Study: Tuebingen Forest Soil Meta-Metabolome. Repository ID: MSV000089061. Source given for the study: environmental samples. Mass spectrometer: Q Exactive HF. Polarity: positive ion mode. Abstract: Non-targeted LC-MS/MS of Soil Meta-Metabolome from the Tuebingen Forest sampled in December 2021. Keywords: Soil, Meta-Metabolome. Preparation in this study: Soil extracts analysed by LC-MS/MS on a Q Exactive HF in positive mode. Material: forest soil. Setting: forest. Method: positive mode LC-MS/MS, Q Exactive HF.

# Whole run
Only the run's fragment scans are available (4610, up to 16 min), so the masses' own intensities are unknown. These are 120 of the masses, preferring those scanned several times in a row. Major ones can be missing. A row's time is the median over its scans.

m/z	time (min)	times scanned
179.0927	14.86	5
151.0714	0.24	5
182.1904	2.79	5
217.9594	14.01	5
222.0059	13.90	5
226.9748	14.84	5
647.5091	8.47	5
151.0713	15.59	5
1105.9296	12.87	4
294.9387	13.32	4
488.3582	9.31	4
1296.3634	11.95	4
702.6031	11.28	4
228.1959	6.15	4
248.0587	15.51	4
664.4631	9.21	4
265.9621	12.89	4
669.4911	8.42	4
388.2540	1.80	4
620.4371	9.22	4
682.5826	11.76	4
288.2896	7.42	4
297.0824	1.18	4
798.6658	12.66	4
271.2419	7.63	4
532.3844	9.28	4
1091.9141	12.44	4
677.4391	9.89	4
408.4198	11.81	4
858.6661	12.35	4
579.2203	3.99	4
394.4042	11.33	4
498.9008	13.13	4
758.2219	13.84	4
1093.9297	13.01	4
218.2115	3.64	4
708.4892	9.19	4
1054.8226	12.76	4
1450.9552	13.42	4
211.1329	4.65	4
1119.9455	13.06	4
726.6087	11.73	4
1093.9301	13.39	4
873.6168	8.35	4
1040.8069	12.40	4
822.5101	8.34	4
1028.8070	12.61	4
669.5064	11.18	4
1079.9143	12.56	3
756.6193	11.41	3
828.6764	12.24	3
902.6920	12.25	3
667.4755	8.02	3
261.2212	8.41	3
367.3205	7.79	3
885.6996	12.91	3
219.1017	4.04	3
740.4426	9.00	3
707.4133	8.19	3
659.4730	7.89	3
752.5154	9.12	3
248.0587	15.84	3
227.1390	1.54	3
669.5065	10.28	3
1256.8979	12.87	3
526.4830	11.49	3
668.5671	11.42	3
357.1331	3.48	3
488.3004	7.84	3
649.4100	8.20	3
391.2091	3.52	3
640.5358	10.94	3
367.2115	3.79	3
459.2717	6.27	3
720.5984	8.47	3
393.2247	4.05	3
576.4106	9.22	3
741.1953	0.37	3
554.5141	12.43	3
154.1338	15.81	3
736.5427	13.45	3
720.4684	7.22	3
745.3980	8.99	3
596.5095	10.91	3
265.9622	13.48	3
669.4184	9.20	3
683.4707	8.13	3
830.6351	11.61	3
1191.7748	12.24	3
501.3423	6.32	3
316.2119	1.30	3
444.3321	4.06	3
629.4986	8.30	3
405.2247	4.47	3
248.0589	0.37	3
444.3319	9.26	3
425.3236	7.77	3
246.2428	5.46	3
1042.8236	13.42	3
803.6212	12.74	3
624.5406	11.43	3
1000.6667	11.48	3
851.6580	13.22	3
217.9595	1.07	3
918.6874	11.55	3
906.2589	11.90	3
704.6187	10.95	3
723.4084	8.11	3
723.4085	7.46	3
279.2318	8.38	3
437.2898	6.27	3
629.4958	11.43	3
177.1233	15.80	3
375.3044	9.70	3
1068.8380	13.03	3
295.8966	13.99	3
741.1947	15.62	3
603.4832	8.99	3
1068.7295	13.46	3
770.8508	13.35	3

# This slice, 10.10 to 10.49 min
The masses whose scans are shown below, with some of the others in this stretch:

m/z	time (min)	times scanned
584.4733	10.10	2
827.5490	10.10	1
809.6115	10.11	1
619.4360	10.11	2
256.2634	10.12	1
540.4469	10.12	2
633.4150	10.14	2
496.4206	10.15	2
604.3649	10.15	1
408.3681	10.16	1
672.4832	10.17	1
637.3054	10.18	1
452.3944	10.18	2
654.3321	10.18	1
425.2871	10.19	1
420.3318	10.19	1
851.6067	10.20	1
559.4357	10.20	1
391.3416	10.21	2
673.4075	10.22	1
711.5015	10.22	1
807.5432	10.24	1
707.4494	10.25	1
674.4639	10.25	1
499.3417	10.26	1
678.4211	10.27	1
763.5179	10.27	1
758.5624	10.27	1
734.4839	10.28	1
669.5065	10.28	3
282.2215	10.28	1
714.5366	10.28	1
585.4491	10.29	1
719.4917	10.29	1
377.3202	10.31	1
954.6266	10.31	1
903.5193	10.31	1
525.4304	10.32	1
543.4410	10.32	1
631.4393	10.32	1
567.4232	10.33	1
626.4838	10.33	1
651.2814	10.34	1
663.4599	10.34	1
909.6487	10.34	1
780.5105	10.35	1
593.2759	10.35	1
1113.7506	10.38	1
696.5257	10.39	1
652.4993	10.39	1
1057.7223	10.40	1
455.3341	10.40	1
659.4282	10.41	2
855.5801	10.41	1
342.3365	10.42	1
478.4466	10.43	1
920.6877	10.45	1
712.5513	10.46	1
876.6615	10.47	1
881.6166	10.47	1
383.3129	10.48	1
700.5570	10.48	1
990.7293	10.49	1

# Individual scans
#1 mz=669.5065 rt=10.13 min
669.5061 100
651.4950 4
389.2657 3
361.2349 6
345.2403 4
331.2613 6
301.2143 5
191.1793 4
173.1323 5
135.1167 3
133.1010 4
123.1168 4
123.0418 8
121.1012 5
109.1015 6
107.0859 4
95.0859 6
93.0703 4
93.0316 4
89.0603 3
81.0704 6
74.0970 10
Low-mass fragments fit 173.1323 C13H17+, 109.1015 C8H13+, 107.0859 C8H11+, 95.0859 C7H11+, 93.0703 C7H9+, 89.0603 C4H9O2+, 81.0704 C6H9+, 74.0970 C4H12N+. Often a marker: 89.0603 (polyethylene glycol unit); isomers are possible.

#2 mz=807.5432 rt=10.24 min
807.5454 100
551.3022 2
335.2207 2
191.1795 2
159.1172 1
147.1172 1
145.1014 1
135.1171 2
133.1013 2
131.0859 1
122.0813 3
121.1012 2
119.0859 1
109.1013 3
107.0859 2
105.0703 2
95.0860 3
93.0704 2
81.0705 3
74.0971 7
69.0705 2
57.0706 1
Low-mass fragments fit 131.0859 C10H11+, 122.0813 C4H12NO3+, 119.0859 C9H11+, 109.1013 C8H13+, 107.0859 C8H11+, 105.0703 C8H9+, 95.0860 C7H11+, 93.0704 C7H9+.

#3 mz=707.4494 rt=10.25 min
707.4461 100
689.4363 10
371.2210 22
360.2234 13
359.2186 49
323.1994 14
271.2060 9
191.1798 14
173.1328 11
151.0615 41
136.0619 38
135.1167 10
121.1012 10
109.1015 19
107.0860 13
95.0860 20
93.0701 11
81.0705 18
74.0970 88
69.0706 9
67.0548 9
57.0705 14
Low-mass fragments fit 173.1328 C13H17+, 151.0615 C6H7N4O+, 136.0619 C5H6N5+, 109.1015 C8H13+, 107.0860 C8H11+, 95.0860 C7H11+, 93.0701 C7H9+. Often a marker: 136.0619 (protonated adenine); isomers are possible.

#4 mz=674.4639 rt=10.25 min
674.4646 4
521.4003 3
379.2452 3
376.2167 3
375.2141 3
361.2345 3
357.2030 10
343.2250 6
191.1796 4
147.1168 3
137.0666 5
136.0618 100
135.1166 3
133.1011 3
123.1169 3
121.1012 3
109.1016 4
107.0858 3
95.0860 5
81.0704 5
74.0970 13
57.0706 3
Low-mass fragments fit 136.0618 C5H6N5+, 95.0860 C7H11+. Often a marker: 136.0618 (protonated adenine); isomers are possible.

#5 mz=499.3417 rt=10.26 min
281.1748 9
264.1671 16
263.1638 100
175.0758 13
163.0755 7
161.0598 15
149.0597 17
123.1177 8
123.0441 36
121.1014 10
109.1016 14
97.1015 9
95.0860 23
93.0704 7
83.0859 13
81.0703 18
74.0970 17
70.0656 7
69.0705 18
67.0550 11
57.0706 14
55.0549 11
Ion formula probably C31H47O5+. (p = 0.87).
Annotated peaks:
55.0549 C4H7+
57.0706 C4H9+
67.0550 C5H7+
69.0705 C5H9+
81.0703 C6H9+
83.0859 C6H11+
93.0704 C7H9+
95.0860 C7H11+
97.1015 C7H13+
109.1016 C8H13+
123.0441 C7H7O2+
149.0597 C9H9O2+
161.0598 C10H9O2+
163.0755 C10H11O2+
175.0758 C11H11O2+
263.1638 C16H23O3+
281.1748 C16H25O4+

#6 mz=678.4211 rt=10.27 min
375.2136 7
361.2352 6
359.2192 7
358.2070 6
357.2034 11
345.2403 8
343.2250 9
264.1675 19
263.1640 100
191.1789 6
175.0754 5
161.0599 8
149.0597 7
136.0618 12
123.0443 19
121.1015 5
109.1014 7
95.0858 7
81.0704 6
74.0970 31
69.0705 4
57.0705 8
Ion formula probably C37H60NO10+. A better scan would help confirm this. (p = 0.77).
Annotated peaks:
57.0705 C4H9+
69.0705 C5H9+
81.0704 C6H9+
95.0858 C7H11+
109.1014 C8H13+
123.0443 C7H7O2+
149.0597 C9H9O2+
161.0599 C10H9O2+
175.0754 C11H11O2+
191.1789 C14H23+
263.1640 C16H23O3+
358.2070 C14H32NO9+

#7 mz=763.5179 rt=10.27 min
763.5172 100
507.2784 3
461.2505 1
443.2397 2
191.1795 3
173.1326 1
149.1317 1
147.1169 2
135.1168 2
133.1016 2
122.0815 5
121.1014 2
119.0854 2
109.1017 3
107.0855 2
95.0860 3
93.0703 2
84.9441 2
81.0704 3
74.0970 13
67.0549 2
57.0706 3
The ion is C38H76NaO13+. Another ion of the same compound would help confirm this. (p = 0.94).
Annotated peaks:
57.0706 C4H9+
67.0549 C5H7+
81.0704 C6H9+
93.0703 C7H9+
95.0860 C7H11+
107.0855 C8H11+
109.1017 C8H13+
119.0854 C9H11+
149.1317 C11H17+
173.1326 C13H17+
191.1795 C14H23+
507.2784 C22H44NaO11+
763.5172 C38H76NaO13+ precursor

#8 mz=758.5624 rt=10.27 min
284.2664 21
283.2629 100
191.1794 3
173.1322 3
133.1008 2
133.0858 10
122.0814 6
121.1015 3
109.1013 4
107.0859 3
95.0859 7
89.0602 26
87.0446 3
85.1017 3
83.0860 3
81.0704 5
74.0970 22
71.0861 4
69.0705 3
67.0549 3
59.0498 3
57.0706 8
The ion is C38H80NO13+. (p = 0.96).
Annotated peaks:
57.0706 C4H9+
81.0704 C6H9+
89.0602 C4H9O2+
95.0859 C7H11+
283.2629 C18H35O2+

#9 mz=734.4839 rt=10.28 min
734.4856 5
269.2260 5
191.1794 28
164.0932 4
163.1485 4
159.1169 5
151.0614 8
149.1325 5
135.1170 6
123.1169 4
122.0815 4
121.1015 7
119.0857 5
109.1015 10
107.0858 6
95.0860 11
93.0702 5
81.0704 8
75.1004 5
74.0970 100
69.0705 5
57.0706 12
Low-mass fragments fit 151.0614 C6H7N4O+, 119.0857 C9H11+, 109.1015 C8H13+, 107.0858 C8H11+, 95.0860 C7H11+, 93.0702 C7H9+, 81.0704 C6H9+.

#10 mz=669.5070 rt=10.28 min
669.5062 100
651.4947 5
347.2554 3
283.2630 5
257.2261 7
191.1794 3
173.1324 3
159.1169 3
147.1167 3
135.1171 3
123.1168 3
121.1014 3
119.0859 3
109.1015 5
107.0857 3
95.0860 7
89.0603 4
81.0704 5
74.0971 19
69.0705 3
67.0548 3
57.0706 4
Low-mass fragments fit 173.1324 C13H17+, 119.0859 C9H11+, 109.1015 C8H13+, 107.0857 C8H11+, 95.0860 C7H11+, 89.0603 C4H9O2+, 81.0704 C6H9+. Often a marker: 89.0603 (polyethylene glycol unit); isomers are possible.

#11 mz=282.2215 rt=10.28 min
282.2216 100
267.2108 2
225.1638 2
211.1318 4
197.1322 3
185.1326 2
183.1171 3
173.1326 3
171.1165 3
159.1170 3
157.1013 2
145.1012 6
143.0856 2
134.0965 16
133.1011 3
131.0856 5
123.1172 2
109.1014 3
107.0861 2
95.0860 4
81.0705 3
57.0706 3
The ion is C20H28N+. (p = 0.90).
Annotated peaks:
57.0706 C4H9+
81.0705 C6H9+
95.0860 C7H11+
107.0861 C8H11+
109.1014 C8H13+
131.0856 C10H11+
134.0965 C9H12N+
143.0856 C11H11+
157.1013 C12H13+
171.1165 C13H15+
173.1326 C13H17+
183.1171 C14H15+
185.1326 C14H17+
197.1322 C15H17+
225.1638 C17H21+
282.2216 C20H28N+ precursor

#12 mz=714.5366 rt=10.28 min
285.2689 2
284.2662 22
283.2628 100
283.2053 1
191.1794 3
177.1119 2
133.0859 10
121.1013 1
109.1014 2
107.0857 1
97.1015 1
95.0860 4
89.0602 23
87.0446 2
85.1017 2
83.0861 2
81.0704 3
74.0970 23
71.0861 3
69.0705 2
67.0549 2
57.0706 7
The ion is C36H76NO12+. (p = 0.98).
Annotated peaks:
57.0706 C4H9+
89.0602 C4H9O2+
283.2628 C18H35O2+

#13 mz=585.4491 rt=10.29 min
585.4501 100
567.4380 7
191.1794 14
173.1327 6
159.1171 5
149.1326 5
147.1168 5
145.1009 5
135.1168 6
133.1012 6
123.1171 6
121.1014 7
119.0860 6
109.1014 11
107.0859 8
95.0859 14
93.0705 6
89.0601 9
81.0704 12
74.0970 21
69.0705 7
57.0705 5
Low-mass fragments fit 173.1327 C13H17+, 149.1326 C11H17+, 119.0860 C9H11+, 109.1014 C8H13+, 107.0859 C8H11+, 95.0859 C7H11+, 93.0705 C7H9+, 89.0601 C4H9O2+, 81.0704 C6H9+. Often a marker: 89.0601 (polyethylene glycol unit); isomers are possible.

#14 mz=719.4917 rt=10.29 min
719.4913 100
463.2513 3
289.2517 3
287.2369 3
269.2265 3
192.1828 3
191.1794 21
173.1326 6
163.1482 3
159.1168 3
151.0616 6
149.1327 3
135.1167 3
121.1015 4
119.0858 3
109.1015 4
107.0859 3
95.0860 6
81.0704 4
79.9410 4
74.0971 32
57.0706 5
The ion is C36H72NaO12+. Another ion of the same compound would help confirm this. (p = 0.96).
Annotated peaks:
57.0706 C4H9+
81.0704 C6H9+
95.0860 C7H11+
107.0859 C8H11+
109.1015 C8H13+
119.0858 C9H11+
149.1327 C11H17+
163.1482 C12H19+
173.1326 C13H17+
191.1794 C14H23+
269.2265 C20H29+
287.2369 C20H31O+
463.2513 C20H40NaO10+
719.4913 C36H72NaO12+ precursor

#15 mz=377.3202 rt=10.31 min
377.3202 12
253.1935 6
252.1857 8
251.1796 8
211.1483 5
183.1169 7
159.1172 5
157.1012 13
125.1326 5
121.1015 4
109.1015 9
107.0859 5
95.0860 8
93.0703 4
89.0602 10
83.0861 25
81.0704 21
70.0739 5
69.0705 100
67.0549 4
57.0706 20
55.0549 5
Likely formula C28H44O2 ([M+H-2H2O]+, ion C28H41+). (p = 0.83).
Possible structures for C28H44O2 [M+H-2H2O]+ (probability):
5,6-Epoxyergosterol, CC(C)C(C)C=CC(C)C1CCC2C3=CC4OC45CC(O)CCC5(C)C3CCC21C: 0.14
CC(C)C(C)C=CC(C)C1CCC2C3=CCC4(O)CC(O)CCC4(C)C3=CCC21C (in silico): 0.04
CC(C)C(C)C=CC(C)C1CCC2C3=CC(O)C4=CC(O)CCC4(C)C3CCC21C (in silico): 0.04
other: 0.78
Annotated peaks:
55.0549 C4H7+
57.0706 C4H9+
67.0549 C5H7+
69.0705 C5H9+
81.0704 C6H9+
83.0861 C6H11+
93.0703 C7H9+
95.0860 C7H11+
107.0859 C8H11+
109.1015 C8H13+
125.1326 C9H17+
157.1012 C12H13+
183.1169 C14H15+
211.1483 C16H19+
251.1796 C19H23+
377.3202 C28H41+ precursor

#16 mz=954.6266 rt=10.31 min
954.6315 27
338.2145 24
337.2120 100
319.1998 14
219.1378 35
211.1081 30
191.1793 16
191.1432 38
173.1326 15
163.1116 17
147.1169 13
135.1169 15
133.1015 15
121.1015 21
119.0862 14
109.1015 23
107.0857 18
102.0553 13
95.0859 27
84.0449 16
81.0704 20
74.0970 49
Low-mass fragments fit 173.1326 C13H17+, 163.1116 C11H15O+, 109.1015 C8H13+, 107.0857 C8H11+, 102.0553 C4H8NO2+, 95.0859 C7H11+, 84.0449 C4H6NO+, 81.0704 C6H9+. Often a marker: 84.0449 (glutamate or glutamine fragment); isomers are possible.

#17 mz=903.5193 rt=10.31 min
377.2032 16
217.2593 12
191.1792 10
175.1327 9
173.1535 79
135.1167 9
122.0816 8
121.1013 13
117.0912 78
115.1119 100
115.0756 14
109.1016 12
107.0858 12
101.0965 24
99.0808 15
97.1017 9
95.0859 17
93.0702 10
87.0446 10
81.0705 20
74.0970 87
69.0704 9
Low-mass fragments fit 173.1535 C10H21O2+, 122.0816 C4H12NO3+, 117.0912 C6H13O2+, 115.1119 C7H15O+, 115.0756 C6H11O2+, 109.1016 C8H13+, 107.0858 C8H11+, 101.0965 C6H13O+, 99.0808 C6H11O+, 97.1017 C7H13+, 95.0859 C7H11+, 93.0702 C7H9+, 87.0446 C4H7O2+, 69.0704 C5H9+.

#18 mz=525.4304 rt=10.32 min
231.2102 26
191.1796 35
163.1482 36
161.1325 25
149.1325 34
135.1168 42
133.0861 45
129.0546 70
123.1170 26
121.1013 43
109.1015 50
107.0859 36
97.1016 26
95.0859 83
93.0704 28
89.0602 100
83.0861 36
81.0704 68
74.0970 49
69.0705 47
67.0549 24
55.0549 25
Ion formula probably C35H57O3+. (p = 0.74).
Annotated peaks:
55.0549 C4H7+
67.0549 C5H7+
69.0705 C5H9+
81.0704 C6H9+
83.0861 C6H11+
93.0704 C7H9+
95.0859 C7H11+
97.1016 C7H13+
107.0859 C8H11+
109.1015 C8H13+
129.0546 C6H9O3+
149.1325 C11H17+
161.1325 C12H17+
163.1482 C12H19+
191.1796 C14H23+
231.2102 C17H27+

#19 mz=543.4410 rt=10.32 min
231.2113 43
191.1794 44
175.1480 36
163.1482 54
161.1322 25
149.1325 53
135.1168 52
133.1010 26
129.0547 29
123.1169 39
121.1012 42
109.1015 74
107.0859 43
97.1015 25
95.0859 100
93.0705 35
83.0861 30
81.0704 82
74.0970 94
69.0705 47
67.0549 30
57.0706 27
Likely formula C35H60O5 ([M+H-H2O]+, ion C35H59O4+). (p = 0.90). Class: Glycerolipids.
Annotated peaks:
57.0706 C4H9+
67.0549 C5H7+
69.0705 C5H9+
81.0704 C6H9+
83.0861 C6H11+
93.0705 C7H9+
95.0859 C7H11+
97.1015 C7H13+
107.0859 C8H11+
109.1015 C8H13+
129.0547 C6H9O3+
149.1325 C11H17+
161.1322 C12H17+
163.1482 C12H19+
175.1480 C13H19+
191.1794 C14H23+
231.2113 C17H27+

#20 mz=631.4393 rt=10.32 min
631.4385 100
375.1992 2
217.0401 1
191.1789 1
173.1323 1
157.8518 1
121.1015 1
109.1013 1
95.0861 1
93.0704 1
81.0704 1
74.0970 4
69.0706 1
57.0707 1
The ion is C32H64NaO10+. (p = 0.96). Class: Fatty Acyls. Another ion of the same compound would help confirm this.
Annotated peaks:
57.0707 C4H9+
69.0706 C5H9+
81.0704 C6H9+
93.0704 C7H9+
95.0861 C7H11+
109.1013 C8H13+
173.1323 C13H17+
191.1789 C14H23+
375.1992 C16H32NaO8+
631.4385 C32H64NaO10+ precursor

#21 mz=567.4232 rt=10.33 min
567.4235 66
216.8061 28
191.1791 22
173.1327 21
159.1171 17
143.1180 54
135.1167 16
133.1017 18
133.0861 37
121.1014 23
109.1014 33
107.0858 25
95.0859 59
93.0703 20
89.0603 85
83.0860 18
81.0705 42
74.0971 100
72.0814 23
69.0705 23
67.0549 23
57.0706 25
Low-mass fragments fit 173.1327 C13H17+, 143.1180 C7H15N2O+, 109.1014 C8H13+, 107.0858 C8H11+, 95.0859 C7H11+, 93.0703 C7H9+, 89.0603 C4H9O2+, 83.0860 C6H11+. Often a marker: 89.0603 (polyethylene glycol unit); isomers are possible.

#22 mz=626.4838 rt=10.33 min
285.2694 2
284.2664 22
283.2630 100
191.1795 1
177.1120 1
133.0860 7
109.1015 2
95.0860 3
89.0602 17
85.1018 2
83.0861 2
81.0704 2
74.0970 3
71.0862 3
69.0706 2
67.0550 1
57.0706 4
[M+NH4]+ of C32H64O10; probably CCCCCCCCCCCCCCCC(=O)OCCOCCOCCOCCOCCOCCOCCOCCO or a near isomer. (p = 0.78).
Annotated peaks:
89.0602 C4H9O2+
283.2630 C18H35O2+

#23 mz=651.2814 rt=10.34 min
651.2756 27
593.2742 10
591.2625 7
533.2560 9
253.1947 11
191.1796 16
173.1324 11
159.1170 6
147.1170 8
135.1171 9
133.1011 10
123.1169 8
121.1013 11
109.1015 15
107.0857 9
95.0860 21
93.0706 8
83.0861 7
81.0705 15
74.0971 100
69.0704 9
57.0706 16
Low-mass fragments fit 173.1324 C13H17+, 109.1015 C8H13+, 107.0857 C8H11+, 95.0860 C7H11+.

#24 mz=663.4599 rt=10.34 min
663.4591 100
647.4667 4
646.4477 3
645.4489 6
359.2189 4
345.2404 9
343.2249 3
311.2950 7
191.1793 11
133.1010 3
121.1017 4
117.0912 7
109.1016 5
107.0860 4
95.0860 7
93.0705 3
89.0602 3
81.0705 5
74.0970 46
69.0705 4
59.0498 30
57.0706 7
Low-mass fragments fit 117.0912 C6H13O2+, 109.1016 C8H13+, 107.0860 C8H11+, 95.0860 C7H11+, 89.0602 C4H9O2+.

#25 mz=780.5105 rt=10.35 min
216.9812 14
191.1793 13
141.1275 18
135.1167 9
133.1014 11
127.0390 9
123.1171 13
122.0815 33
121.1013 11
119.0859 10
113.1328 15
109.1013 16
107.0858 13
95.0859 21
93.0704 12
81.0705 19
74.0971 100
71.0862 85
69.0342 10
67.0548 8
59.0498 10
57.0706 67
Low-mass fragments fit 141.1275 C9H17O+, 127.0390 C6H7O3+, 122.0815 C4H12NO3+, 119.0859 C9H11+, 113.1328 C8H17+, 109.1013 C8H13+, 107.0858 C8H11+, 95.0859 C7H11+, 93.0704 C7H9+.

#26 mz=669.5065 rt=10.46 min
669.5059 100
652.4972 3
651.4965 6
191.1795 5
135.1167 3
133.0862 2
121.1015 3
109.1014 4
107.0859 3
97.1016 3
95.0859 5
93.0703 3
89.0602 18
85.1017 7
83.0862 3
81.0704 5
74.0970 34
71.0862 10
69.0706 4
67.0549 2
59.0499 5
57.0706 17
Mass differences fit H2O to 651.4965. Low-mass fragments fit 109.1014 C8H13+, 107.0859 C8H11+, 97.1016 C7H13+, 95.0859 C7H11+, 93.0703 C7H9+, 89.0602 C4H9O2+, 85.1017 C6H13+, 81.0704 C6H9+. Often a marker: 89.0602 (polyethylene glycol unit); isomers are possible.

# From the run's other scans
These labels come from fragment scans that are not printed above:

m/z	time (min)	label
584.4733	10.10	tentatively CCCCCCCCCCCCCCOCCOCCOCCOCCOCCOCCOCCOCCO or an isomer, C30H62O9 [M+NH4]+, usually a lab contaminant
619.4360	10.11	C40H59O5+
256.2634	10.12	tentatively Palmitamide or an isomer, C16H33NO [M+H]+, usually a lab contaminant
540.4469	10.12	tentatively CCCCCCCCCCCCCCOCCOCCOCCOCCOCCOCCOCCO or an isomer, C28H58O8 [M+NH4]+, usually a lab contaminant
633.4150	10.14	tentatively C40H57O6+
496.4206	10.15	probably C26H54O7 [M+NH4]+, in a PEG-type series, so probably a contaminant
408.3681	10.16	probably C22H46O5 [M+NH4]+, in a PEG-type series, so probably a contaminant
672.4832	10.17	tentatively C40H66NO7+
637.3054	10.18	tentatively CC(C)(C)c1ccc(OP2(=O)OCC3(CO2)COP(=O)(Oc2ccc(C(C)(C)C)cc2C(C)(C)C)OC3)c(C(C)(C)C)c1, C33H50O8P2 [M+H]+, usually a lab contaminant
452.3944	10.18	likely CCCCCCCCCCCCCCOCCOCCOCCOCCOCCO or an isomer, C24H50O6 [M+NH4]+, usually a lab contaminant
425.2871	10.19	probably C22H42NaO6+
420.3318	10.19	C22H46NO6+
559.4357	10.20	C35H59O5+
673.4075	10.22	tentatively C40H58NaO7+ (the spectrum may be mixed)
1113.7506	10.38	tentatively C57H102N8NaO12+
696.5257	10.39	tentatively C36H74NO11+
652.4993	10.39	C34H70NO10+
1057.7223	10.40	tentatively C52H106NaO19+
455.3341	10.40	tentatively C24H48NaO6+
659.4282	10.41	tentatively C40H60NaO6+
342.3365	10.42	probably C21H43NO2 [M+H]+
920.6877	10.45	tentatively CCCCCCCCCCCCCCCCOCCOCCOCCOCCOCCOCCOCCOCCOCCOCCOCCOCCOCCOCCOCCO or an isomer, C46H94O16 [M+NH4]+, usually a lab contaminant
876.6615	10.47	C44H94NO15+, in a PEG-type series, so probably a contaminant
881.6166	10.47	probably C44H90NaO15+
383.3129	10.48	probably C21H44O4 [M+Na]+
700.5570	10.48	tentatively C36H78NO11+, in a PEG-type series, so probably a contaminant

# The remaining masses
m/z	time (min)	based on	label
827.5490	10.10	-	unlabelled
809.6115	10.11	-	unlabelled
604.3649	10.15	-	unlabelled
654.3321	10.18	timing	probably [M+NH4]+ of the molecule that gives 637.3054 (C33H50O8P2), usually a lab contaminant
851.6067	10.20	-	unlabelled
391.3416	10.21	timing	probably [M+H]+ of the molecule that gives 408.3681 (C22H46O5), in a PEG-type series, so probably a contaminant
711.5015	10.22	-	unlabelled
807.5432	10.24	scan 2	unlabelled
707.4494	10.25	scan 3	unlabelled
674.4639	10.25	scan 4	unlabelled
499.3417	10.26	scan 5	tentatively C31H47O5+
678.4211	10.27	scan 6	tentatively C37H60NO10+
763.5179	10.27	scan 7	probably C38H76NaO13+
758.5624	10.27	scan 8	C38H80NO13+
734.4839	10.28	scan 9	unlabelled
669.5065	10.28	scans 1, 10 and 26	unlabelled
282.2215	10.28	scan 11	C20H28N+
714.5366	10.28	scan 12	C36H76NO12+
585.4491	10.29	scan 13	unlabelled
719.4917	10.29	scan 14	probably C36H72NaO12+
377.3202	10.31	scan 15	probably C28H44O2 [M+H-2H2O]+
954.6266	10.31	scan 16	unlabelled
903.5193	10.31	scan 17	unlabelled
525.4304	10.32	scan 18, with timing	probably [M+H-2H2O]+ of the molecule that gives 543.4410 (C35H60O5)
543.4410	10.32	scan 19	probably C35H60O5 [M+H-H2O]+
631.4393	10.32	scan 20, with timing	probably [M+Na]+ of the molecule that gives 626.4838 (C32H64O10), usually a lab contaminant
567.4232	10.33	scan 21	unlabelled
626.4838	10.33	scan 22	likely CCCCCCCCCCCCCCCC(=O)OCCOCCOCCOCCOCCOCCOCCOCCO or an isomer, C32H64O10 [M+NH4]+, usually a lab contaminant
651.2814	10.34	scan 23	unlabelled
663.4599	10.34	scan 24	unlabelled
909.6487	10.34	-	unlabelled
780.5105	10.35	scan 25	unlabelled
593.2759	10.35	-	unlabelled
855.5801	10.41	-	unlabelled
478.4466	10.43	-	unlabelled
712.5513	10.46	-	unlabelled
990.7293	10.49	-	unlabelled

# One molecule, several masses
- At 10.16 min, 2 masses probably come from one molecule, C22H46O5, in a PEG-type series, so probably a contaminant: 408.3681 [M+NH4]+ and 391.3416 [M+H]+.
- At 10.18 min, 2 masses probably come from one molecule, tentatively CC(C)(C)c1ccc(OP2(=O)OCC3(CO2)COP(=O)(Oc2ccc(C(C)(C)C)cc2C(C)(C)C)OC3)c(C(C)(C)C)c1 (C33H50O8P2), usually a lab contaminant: 637.3054 [M+H]+ and 654.3321 [M+NH4]+.
- At 10.32 min, 2 masses probably come from one molecule, C35H60O5: 543.4410 [M+H-H2O]+ and 525.4304 [M+H-2H2O]+.
- At 10.33 min, 2 masses probably come from one molecule, likely CCCCCCCCCCCCCCCC(=O)OCCOCCOCCOCCOCCOCCOCCOCCO or an isomer (C32H64O10), usually a lab contaminant: 626.4838 [M+NH4]+ and 631.4393 [M+Na]+.